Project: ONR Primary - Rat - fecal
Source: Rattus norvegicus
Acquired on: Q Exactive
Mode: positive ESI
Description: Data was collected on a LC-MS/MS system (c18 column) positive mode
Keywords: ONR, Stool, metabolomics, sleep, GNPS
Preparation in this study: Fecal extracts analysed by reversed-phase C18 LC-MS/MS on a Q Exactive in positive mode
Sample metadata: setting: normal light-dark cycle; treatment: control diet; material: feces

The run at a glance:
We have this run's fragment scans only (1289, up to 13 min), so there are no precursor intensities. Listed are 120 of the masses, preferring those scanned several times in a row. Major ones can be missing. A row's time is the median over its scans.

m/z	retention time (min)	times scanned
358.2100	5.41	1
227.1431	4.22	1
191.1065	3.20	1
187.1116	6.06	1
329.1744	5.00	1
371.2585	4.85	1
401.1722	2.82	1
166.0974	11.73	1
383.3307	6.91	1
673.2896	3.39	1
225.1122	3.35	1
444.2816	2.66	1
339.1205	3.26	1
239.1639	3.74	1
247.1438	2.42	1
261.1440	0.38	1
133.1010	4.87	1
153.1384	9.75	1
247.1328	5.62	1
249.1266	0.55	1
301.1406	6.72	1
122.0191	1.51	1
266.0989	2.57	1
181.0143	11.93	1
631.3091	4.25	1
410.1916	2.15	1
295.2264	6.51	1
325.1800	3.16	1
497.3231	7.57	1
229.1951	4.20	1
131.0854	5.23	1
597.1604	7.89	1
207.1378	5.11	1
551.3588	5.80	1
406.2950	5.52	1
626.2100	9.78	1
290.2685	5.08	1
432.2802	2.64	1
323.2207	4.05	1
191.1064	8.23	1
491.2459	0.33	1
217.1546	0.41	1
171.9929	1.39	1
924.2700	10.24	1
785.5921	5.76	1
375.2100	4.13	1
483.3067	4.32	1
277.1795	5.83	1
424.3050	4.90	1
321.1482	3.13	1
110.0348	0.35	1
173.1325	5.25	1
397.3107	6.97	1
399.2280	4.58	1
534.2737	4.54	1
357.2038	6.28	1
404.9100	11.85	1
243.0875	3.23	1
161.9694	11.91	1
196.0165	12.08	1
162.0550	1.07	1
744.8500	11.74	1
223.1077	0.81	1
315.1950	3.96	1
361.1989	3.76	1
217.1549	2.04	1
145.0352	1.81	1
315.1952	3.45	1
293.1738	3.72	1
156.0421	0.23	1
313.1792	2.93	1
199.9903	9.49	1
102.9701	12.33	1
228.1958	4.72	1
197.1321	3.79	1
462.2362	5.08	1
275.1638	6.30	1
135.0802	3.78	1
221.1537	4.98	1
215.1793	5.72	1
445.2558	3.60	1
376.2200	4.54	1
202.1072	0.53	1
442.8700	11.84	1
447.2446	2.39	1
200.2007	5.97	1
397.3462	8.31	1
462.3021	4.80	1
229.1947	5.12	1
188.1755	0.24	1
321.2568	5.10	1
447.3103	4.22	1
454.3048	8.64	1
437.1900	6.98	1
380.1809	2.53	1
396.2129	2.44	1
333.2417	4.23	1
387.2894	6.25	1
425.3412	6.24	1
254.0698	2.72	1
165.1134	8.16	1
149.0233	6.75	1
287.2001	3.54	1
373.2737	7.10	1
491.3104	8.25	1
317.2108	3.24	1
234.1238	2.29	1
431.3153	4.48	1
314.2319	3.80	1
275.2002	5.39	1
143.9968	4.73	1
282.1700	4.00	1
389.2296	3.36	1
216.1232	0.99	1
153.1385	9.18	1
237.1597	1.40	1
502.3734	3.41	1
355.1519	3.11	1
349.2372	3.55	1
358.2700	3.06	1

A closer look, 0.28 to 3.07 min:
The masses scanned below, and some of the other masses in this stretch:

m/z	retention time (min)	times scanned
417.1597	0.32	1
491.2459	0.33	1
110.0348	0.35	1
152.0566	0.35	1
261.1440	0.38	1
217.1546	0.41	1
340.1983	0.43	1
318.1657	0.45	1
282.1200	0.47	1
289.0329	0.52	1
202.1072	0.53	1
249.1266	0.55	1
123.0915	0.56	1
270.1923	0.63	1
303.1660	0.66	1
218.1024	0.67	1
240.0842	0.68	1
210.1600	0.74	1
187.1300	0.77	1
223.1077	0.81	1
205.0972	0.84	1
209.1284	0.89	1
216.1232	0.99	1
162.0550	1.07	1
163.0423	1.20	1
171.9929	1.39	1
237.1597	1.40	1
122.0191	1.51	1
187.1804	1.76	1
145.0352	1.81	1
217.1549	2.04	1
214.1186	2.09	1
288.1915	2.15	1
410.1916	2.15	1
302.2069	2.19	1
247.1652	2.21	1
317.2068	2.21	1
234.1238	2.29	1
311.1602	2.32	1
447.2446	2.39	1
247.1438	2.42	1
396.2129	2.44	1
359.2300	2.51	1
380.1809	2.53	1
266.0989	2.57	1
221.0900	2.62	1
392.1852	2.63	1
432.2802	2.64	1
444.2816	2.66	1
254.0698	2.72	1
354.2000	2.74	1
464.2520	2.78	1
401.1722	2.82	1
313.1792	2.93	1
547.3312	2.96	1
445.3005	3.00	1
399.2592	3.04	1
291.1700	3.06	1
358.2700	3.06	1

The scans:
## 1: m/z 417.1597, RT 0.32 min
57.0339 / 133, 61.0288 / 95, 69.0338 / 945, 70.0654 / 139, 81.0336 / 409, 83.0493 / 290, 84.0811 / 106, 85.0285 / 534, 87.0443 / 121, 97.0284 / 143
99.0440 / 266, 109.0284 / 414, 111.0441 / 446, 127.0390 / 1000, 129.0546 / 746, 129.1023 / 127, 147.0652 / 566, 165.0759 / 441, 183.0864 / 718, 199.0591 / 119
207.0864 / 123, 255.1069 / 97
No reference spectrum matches. Formula: undetermined. Small ions: 129.1023 C6H13N2O+, 129.0546 C6H9O3+, 127.0390 C6H7O3+, 111.0441 C6H7O2+, 109.0284 C6H5O2+, 99.0440 C5H7O2+, 97.0284 C5H5O2+, 87.0443 C4H7O2+, 85.0285 C4H5O2+, 84.0811 C5H10N+, 83.0493 C5H7O+, 81.0336 C5H5O+, 70.0654 C4H8N+, 69.0338 C4H5O+, 61.0288 C2H5O2+, 57.0339 C3H5O+.

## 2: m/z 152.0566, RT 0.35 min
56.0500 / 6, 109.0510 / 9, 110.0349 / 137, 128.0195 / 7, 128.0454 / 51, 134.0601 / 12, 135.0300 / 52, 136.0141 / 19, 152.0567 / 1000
Composition C5H6N5O+; not identified further. Likely class: Imidazopyrimidines.
Fragment ions: 56.0500: C3H6N+ (loss of C2N4O) | 109.0510: C4H5N4+ (loss of HNCO) | 110.0349: C4H4N3O+ (loss of CH2N2) | 135.0300: C5H3N4O+ (loss of NH3) | 152.0567: C5H6N5O+ precursor

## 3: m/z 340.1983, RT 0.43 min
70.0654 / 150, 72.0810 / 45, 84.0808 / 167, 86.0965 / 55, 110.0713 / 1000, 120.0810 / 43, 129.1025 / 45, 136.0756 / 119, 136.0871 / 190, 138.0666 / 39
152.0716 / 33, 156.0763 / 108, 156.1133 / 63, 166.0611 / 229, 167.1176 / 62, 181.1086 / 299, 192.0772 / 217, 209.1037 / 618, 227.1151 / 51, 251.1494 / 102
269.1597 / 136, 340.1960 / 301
C15H26N5O4+; most likely C15H25N5O4 as [M+H]+. No structure assigned. Likely class: Polypeptides.
Fragment ions: 70.0654: C4H8N+ | 72.0810: C4H10N+ | 84.0808: C5H10N+ | 86.0965: C5H12N+ | 110.0713: C5H8N3+ | 120.0810: C8H10N+ | 129.1025: C6H13N2O+ | 136.0756: C8H10NO+ | 136.0871: C7H10N3+ | 156.0763: C6H10N3O2+ (loss of C9H16N2O2) | 156.1133: C7H14N3O+ (loss of C8H12N2O3) | 166.0611: C7H8N3O2+ (loss of C8H18N2O2) | 167.1176: C9H15N2O+ (loss of C6H11N3O3) | 181.1086: C8H13N4O+ (loss of C7H13NO3) | 192.0772: C9H10N3O2+ (loss of C6H16N2O2) | 209.1037: C9H13N4O2+ (loss of C6H13NO2) | 251.1494: C12H19N4O2+ (loss of C3H7NO2) | 340.1960: C15H26N5O4+ precursor
Ranked candidates for C15H25N5O4 [M+H]+: 14% CCC(C)C(NC(=O)C(Cc1cnc[nH]1)NC(=O)C(C)N)C(=O)O | 13% CC(C)CC(NC(=O)C(Cc1cnc[nH]1)NC(=O)C(C)N)C(=O)O | 73% something else

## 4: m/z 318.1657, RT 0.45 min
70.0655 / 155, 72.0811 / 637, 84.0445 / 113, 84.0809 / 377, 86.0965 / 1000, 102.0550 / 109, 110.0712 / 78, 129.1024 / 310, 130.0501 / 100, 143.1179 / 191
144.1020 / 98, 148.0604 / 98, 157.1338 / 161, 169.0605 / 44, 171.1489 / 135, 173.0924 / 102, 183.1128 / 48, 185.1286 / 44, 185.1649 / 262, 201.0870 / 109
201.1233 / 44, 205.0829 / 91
C13H24N3O6+; most likely C13H23N3O6 as [M+H]+. No structure assigned.
Fragment ions: 70.0655: C4H8N+ | 72.0811: C4H10N+ | 84.0445: C4H6NO+ | 84.0809: C5H10N+ | 86.0965: C5H12N+ | 102.0550: C4H8NO2+ | 110.0712: C5H8N3+ | 129.1024: C6H13N2O+ (loss of C7H11NO5) | 130.0501: C5H8NO3+ (loss of C8H16N2O3) | 143.1179: C7H15N2O+ (loss of C6H9NO5) | 144.1020: C7H14NO2+ (loss of C6H10N2O4) | 148.0604: C5H10NO4+ (loss of C8H14N2O2) | 157.1338: C8H17N2O+ (loss of C5H7NO5) | 169.0605: C7H9N2O3+ (loss of C6H15NO3) | 171.1489: C9H19N2O+ (loss of C4H5NO5) | 173.0924: C7H13N2O3+ (loss of C6H11NO3) | 183.1128: C9H15N2O2+ (loss of C4H9NO4) | 185.1286: C9H17N2O2+ (loss of C4H7NO4) | 185.1649: C10H21N2O+ (loss of C3H3NO5) | 201.0870: C8H13N2O4+ (loss of C5H11NO2) | 201.1233: C9H17N2O3+ (loss of C4H7NO3) | 205.0829: C7H13N2O5+ (loss of C6H11NO)
Ranked candidates for C13H23N3O6 [M+H]+: 9% Ala-Val-Glu, CC(N)C(=O)NC(C(=O)NC(CCC(=O)O)C(=O)O)C(C)C | 7% Val-Ala-Glu, CC(NC(=O)C(N)C(C)C)C(=O)NC(CCC(=O)O)C(=O)O | 3% Gly-Ile-Glu, CCC(C)C(NC(=O)CN)C(=O)NC(CCC(=O)O)C(=O)O | 81% something else

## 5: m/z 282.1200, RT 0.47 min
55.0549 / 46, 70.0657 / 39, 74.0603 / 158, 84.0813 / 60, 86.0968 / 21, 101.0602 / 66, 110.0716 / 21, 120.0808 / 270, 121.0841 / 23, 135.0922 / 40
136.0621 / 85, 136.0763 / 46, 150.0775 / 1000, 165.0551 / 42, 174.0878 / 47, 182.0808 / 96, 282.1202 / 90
Composition C11H16N5O4+; not identified further. Likely class: Purine nucleosides.
Fragment ions: 55.0549: C4H7+ | 74.0603: C3H8NO+ | 84.0813: C5H10N+ (loss of C6H6N4O4) | 101.0602: C5H9O2+ (loss of C6H7N5O2) | 120.0808: C8H10N+ (loss of C3H6N4O4) | 135.0922: C8H11N2+ (loss of C3H5N3O4) | 136.0621: C5H6N5+ (loss of C6H10O4) | 136.0763: C8H10NO+ (loss of C3H6N4O3) | 150.0775: C6H8N5+ (loss of C5H8O4) | 174.0878: C6H12N3O3+ (loss of C5H4N2O) | 182.0808: C9H12NO3+ (loss of C2H4N4O) | 282.1202: C11H16N5O4+ precursor

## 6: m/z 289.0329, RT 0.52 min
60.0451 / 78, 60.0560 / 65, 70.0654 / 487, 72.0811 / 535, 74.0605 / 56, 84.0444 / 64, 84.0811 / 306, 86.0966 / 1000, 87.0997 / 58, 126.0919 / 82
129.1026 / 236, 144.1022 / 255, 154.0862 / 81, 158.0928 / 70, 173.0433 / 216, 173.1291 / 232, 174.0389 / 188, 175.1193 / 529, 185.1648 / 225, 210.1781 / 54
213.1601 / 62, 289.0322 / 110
Tentative composition C10H10KN4O4+. This ion alone may not settle the call.

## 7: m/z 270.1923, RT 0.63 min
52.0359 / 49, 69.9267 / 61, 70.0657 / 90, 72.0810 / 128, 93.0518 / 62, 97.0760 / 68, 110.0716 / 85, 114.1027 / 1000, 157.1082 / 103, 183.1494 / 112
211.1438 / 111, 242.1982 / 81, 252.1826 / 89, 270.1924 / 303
Tentative composition C12H24N5O2+.
Fragment ions: 70.0657: C4H8N+ | 72.0810: C4H10N+ (loss of C8H14N4O2) | 97.0760: C5H9N2+ (loss of C7H15N3O2) | 110.0716: C5H8N3+ (loss of C7H16N2O2) | 114.1027: C5H12N3+ (loss of C7H12N2O2) | 157.1082: C6H13N4O+ (loss of C6H11NO) | 183.1494: C10H19N2O+ (loss of C2H5N3O) | 211.1438: C11H19N2O2+ (loss of CH5N3) | 242.1982: C11H24N5O+ (loss of CO) | 252.1826: C12H22N5O+ (loss of H2O) | 270.1924: C12H24N5O2+ precursor

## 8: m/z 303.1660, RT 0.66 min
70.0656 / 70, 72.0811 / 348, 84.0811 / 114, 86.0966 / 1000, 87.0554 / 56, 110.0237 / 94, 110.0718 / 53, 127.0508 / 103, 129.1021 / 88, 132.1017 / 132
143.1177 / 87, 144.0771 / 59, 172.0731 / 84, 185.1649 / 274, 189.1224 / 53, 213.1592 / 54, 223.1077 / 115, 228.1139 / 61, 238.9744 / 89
C12H23N4O5+; most likely C12H22N4O5 as [M+H]+. No structure assigned.
Fragment ions: 70.0656: C4H8N+ | 72.0811: C4H10N+ | 84.0811: C5H10N+ | 86.0966: C5H12N+ | 87.0554: C3H7N2O+ | 110.0237: C5H4NO2+ (loss of C7H19N3O3) | 110.0718: C5H8N3+ (loss of C7H15NO5) | 127.0508: C5H7N2O2+ (loss of C7H16N2O3) | 129.1021: C6H13N2O+ (loss of C6H10N2O4) | 132.1017: C6H14NO2+ (loss of C6H9N3O3) | 143.1177: C7H15N2O+ (loss of C5H8N2O4) | 144.0771: C5H10N3O2+ (loss of C7H13NO3) | 185.1649: C10H21N2O+ (loss of C2H2N2O4) | 213.1592: C11H21N2O2+ (loss of CH2N2O3) | 223.1077: C11H15N2O3+
Ranked candidates for C12H22N4O5 [M+H]+: 11% Asn-Gly-Ile, CCC(C)C(NC(=O)CNC(=O)C(N)CC(N)=O)C(=O)O | 6% Asn-Gly-Leu, CC(C)CC(NC(=O)CNC(=O)C(N)CC(N)=O)C(=O)O | 83% something else

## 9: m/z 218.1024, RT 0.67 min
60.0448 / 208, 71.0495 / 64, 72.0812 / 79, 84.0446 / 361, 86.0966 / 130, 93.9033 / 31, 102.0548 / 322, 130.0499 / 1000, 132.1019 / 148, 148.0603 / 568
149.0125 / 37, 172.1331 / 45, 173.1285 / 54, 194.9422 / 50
C9H16NO5+; most likely C9H15NO5 as [M+H]+. No structure assigned. Likely class: Carboxylic acids and derivatives.
Fragment ions: 60.0448: C2H6NO+ (loss of C7H10O4) | 71.0495: C4H7O+ (loss of C5H9NO4) | 72.0812: C4H10N+ (loss of C5H6O5) | 84.0446: C4H6NO+ (loss of C5H10O4) | 86.0966: C5H12N+ (loss of C4H4O5) | 102.0548: C4H8NO2+ (loss of C5H8O3) | 130.0499: C5H8NO3+ (loss of C4H8O2) | 132.1019: C6H14NO2+ (loss of C3H2O3) | 148.0603: C5H10NO4+ (loss of C4H6O)
Ranked candidates for C9H15NO5 [M+H]+: 43% 2-(butanoylamino)pentanedioic acid, CCCC(=O)NC(CCC(=O)O)C(=O)O | 57% something else

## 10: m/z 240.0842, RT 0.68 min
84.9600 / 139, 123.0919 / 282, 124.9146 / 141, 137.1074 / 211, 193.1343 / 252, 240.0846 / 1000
Appears at about the same time as scan 9, and the two masses fit one molecule, C9H15NO5, as [M+H]+ there and [M+Na]+ here. So this ion is probably C9H15NNaO5+.

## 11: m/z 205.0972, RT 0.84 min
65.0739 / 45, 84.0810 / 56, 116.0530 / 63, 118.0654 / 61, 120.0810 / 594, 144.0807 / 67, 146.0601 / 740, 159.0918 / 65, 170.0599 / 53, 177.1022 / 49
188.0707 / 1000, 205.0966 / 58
Composition C11H13N2O2+; not identified further.
Fragment ions: 84.0810: C5H10N+ (loss of C6H3NO2) | 118.0654: C8H8N+ (loss of C3H5NO2) | 120.0810: C8H10N+ (loss of C3H3NO2) | 144.0807: C10H10N+ (loss of CH3NO2) | 146.0601: C9H8NO+ (loss of C2H5NO) | 159.0918: C10H11N2+ (loss of CH2O2) | 170.0599: C11H8NO+ (loss of H2O + NH3) | 177.1022: C10H13N2O+ (loss of CO) | 188.0707: C11H10NO2+ (loss of NH3) | 205.0966: C11H13N2O2+ precursor
Ranked candidates for C11H12N2O2 [M+H]+: 24% O=C1CNC(=O)C(Cc2ccccc2)N1 | 76% something else

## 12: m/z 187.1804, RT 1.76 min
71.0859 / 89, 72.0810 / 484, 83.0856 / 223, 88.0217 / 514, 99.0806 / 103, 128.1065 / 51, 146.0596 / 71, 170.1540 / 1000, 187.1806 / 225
C10H23N2O+; most likely C10H22N2O as [M+H]+. No structure assigned. Likely class: Carboximidic acids and derivatives.
Fragment ions: 71.0859: C5H11+ (loss of C5H12N2O) | 72.0810: C4H10N+ (loss of C6H13NO) | 83.0856: C6H11+ (loss of C4H12N2O) | 99.0806: C6H11O+ (loss of C4H12N2) | 128.1065: C7H14NO+ (loss of C3H9N) | 170.1540: C10H20NO+ (loss of NH3) | 187.1806: C10H23N2O+ precursor
Ranked candidates for C10H22N2O [M+H]+: 8% N-(4-aminobutyl)-2,3-dimethylbutanamide, CC(C)C(C)C(=O)NCCCCN | 6% N-(4-aminobutyl)-3-methylpentanamide, CCC(C)CC(=O)NCCCCN (in silico) | 3% putrescine-C6:0, CCCCCC(=O)NCCCCN (in silico) | 83% something else

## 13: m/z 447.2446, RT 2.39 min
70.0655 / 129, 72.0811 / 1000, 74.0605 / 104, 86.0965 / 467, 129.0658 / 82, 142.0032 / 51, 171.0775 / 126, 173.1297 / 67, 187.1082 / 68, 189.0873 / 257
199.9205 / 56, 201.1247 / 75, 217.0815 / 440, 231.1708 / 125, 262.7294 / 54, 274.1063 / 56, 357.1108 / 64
C19H35N4O8+; most likely C19H34N4O8 as [M+H]+. No structure assigned.
Fragment ions: 70.0655: C4H8N+ | 72.0811: C4H10N+ | 74.0605: C3H8NO+ | 86.0965: C5H12N+ | 129.0658: C5H9N2O2+ | 171.0775: C7H11N2O3+ | 187.1082: C8H15N2O3+ | 189.0873: C7H13N2O4+ | 217.0815: C8H13N2O5+ | 231.1708: C11H23N2O3+

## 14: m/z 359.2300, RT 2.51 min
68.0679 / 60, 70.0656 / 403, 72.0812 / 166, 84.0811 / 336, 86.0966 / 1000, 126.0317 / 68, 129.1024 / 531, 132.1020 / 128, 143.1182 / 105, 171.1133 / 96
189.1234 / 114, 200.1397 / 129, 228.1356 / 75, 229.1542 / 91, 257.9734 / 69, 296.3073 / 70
C16H31N4O5+; most likely C16H30N4O5 as [M+H]+. No structure assigned.
Fragment ions: 70.0656: C4H8N+ | 72.0812: C4H10N+ | 84.0811: C5H10N+ | 86.0966: C5H12N+ | 129.1024: C6H13N2O+ | 132.1020: C6H14NO2+ | 143.1182: C7H15N2O+ | 171.1133: C8H15N2O2+ (loss of C8H16N2O3) | 189.1234: C8H17N2O3+ (loss of C8H14N2O2) | 200.1397: C9H18N3O2+ (loss of C7H13NO3) | 229.1542: C11H21N2O3+ (loss of C5H10N2O2)

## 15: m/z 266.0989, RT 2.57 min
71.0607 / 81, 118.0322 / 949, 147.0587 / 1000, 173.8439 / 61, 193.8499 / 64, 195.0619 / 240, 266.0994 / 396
C9H20N3O2S2+; most likely C9H19N3O2S2 as [M+H]+. No structure assigned. Likely class: Carboxylic acids and derivatives.
Fragment ions: 71.0607: C3H7N2+ (loss of C6H13NO2S2) | 118.0322: C4H8NOS+ (loss of C5H12N2OS) | 147.0587: C5H11N2OS+ (loss of C4H9NOS) | 195.0619: C6H15N2OS2+ (loss of C3H5NO) | 266.0994: C9H20N3O2S2+ precursor
Ranked candidates for C9H19N3O2S2 [M+H]+: 21% CC(=O)NCCSSCCNC(=O)CCN (in silico) | 79% something else

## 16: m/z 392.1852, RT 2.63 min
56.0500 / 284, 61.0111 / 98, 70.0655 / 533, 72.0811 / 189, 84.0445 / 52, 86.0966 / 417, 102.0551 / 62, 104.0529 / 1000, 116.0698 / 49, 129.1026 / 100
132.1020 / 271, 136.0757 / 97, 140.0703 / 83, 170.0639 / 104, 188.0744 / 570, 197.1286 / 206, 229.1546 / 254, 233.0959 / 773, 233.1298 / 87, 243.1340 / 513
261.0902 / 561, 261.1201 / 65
[M+H]+ of C16H29N3O6S; a weak lead is Met-Glu-Leu, CSCCC(N)C(=O)NC(CCC(=O)O)C(=O)NC(CC(C)C)C(=O)O or something close to it.
Fragment ions: 56.0500: C3H6N+ | 61.0111: C2H5S+ | 70.0655: C4H8N+ | 72.0811: C4H10N+ | 84.0445: C4H6NO+ | 86.0966: C5H12N+ | 102.0551: C4H8NO2+ | 104.0529: C4H10NS+ | 116.0698: C5H10NO2+ | 129.1026: C6H13N2O+ | 132.1020: C6H14NO2+ | 136.0757: C8H10NO+ | 140.0703: C7H10NO2+ | 170.0639: C8H12NOS+ | 188.0744: C8H14NO2S+ | 197.1286: C10H17N2O2+ (loss of C6H13NO4S) | 229.1546: C11H21N2O3+ (loss of C5H9NO3S) | 233.0959: C9H17N2O3S+ (loss of C7H13NO3) | 243.1340: C11H19N2O4+ (loss of C5H11NO2S) | 261.0902: C10H17N2O4S+ (loss of C6H13NO2)
Ranked candidates for C16H29N3O6S [M+H]+: 8% Met-Glu-Leu, CSCCC(N)C(=O)NC(CCC(=O)O)C(=O)NC(CC(C)C)C(=O)O | 6% Met-Glu-Ile, CCC(C)C(NC(=O)C(CCC(=O)O)NC(=O)C(N)CCSC)C(=O)O | 86% something else

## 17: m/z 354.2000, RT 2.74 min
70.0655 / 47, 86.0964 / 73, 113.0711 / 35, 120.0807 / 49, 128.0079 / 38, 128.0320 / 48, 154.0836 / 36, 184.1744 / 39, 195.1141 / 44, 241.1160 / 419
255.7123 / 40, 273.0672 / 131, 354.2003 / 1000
C15H29N3NaO5+; most likely C15H29N3O5 as [M+Na]+. No structure assigned.
Fragment ions: 70.0655: C4H8N+ | 86.0964: C5H12N+ | 113.0711: C5H9N2O+ | 120.0807: C8H10N+ | 128.0320: C3H7NNaO3+ | 154.0836: C6H13NNaO2+ | 241.1160: C9H18N2NaO4+ (loss of C6H11NO) | 354.2003: C15H29N3NaO5+ precursor

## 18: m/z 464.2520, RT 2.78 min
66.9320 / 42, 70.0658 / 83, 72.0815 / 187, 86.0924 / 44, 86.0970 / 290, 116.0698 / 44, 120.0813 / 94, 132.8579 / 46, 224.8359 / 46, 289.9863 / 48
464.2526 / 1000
C25H35N3NaO4+; most likely C25H35N3O4 as [M+Na]+. No structure assigned. This ion alone may not settle the call.
Fragment ions: 70.0658: C4H8N+ | 72.0815: C4H10N+ | 86.0970: C5H12N+ | 116.0698: C5H10NO2+ | 120.0813: C8H10N+ | 464.2526: C25H35N3NaO4+ precursor

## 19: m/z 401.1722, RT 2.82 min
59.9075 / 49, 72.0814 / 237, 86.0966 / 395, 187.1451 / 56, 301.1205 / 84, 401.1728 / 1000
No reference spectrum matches. Formula: undetermined. Small ions: 86.0966 C5H12N+, 72.0814 C4H10N+. Often a marker: 86.0966 (leucine or isoleucine immonium); isomers are possible.

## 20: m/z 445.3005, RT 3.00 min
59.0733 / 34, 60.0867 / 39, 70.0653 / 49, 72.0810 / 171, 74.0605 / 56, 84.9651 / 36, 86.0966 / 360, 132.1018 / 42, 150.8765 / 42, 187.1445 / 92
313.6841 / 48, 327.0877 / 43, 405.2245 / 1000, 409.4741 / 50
Tentative composition C21H41N4O6+. A better scan would help confirm this. Much of the strong signal is not assigned to this ion.

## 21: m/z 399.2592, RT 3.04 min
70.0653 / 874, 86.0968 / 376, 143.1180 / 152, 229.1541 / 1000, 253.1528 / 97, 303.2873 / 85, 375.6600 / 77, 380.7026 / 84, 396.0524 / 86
[M+H]+ of C19H34N4O5; a weak lead is CCC(C)C(NC(=O)C1CCCN1C(=O)C(NC(=O)C(C)N)C(C)C)C(=O)O or something close to it.
Fragment ions: 70.0653: C4H8N+ | 86.0968: C5H12N+ | 143.1180: C7H15N2O+ | 229.1541: C11H21N2O3+ (loss of C8H14N2O2)
Ranked candidates for C19H34N4O5 [M+H]+: 36% CCC(C)C(NC(=O)C1CCCN1C(=O)C(NC(=O)C(C)N)C(C)C)C(=O)O | 3% CC(C)CC(NC(=O)C1CCCN1C(=O)C(NC(=O)C(C)N)C(C)C)C(=O)O (in silico) | 61% something else

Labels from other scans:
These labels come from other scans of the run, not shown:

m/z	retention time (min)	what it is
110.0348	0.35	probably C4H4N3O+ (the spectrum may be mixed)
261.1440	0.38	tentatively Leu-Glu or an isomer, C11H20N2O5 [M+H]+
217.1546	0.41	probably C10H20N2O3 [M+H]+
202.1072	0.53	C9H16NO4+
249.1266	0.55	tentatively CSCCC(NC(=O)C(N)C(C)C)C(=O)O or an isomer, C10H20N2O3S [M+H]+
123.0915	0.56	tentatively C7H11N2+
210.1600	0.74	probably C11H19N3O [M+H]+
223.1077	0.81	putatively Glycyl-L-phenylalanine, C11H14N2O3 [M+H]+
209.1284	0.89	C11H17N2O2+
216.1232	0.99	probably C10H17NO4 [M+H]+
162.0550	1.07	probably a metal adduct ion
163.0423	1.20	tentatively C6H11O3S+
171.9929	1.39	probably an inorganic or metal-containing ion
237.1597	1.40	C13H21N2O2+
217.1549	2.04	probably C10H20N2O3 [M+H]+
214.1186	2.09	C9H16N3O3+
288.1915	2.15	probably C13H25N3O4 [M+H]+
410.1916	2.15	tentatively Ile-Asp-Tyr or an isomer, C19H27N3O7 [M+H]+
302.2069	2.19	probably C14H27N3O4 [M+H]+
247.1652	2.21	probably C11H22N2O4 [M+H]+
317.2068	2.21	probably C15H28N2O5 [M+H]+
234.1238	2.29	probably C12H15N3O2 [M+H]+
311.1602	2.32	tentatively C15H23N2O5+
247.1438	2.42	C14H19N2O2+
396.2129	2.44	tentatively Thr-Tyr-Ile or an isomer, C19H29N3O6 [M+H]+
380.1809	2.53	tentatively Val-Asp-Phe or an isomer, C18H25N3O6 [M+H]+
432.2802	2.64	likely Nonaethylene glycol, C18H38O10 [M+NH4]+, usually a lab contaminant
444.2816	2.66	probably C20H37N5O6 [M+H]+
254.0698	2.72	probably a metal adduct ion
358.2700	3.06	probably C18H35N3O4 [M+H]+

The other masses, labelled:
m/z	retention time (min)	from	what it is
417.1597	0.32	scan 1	no label
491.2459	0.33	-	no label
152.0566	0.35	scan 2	C5H6N5O+
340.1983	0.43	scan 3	probably C15H25N5O4 [M+H]+
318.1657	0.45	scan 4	probably C13H23N3O6 [M+H]+
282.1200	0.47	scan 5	C11H16N5O4+
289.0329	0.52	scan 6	tentatively C10H10KN4O4+
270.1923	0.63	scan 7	tentatively C12H24N5O2+
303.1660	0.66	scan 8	probably C12H22N4O5 [M+H]+
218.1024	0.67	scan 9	probably C9H15NO5 [M+H]+
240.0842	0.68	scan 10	probably C9H15NNaO5+
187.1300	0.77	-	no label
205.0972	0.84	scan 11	C11H13N2O2+
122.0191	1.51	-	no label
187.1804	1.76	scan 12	probably C10H22N2O [M+H]+
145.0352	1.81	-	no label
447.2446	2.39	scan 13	probably C19H34N4O8 [M+H]+
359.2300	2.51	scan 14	probably C16H30N4O5 [M+H]+
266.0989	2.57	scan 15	probably C9H19N3O2S2 [M+H]+
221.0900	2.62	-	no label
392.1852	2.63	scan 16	tentatively Met-Glu-Leu or an isomer, C16H29N3O6S [M+H]+
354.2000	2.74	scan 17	probably C15H29N3O5 [M+Na]+
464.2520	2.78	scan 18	probably C25H35N3O4 [M+Na]+
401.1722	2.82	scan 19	no label
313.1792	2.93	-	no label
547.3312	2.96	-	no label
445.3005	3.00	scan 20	tentatively C21H41N4O6+ (the spectrum may be mixed)
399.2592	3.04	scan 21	tentatively CCC(C)C(NC(=O)C1CCCN1C(=O)C(NC(=O)C(C)N)C(C)C)C(=O)O or an isomer, C19H34N4O5 [M+H]+
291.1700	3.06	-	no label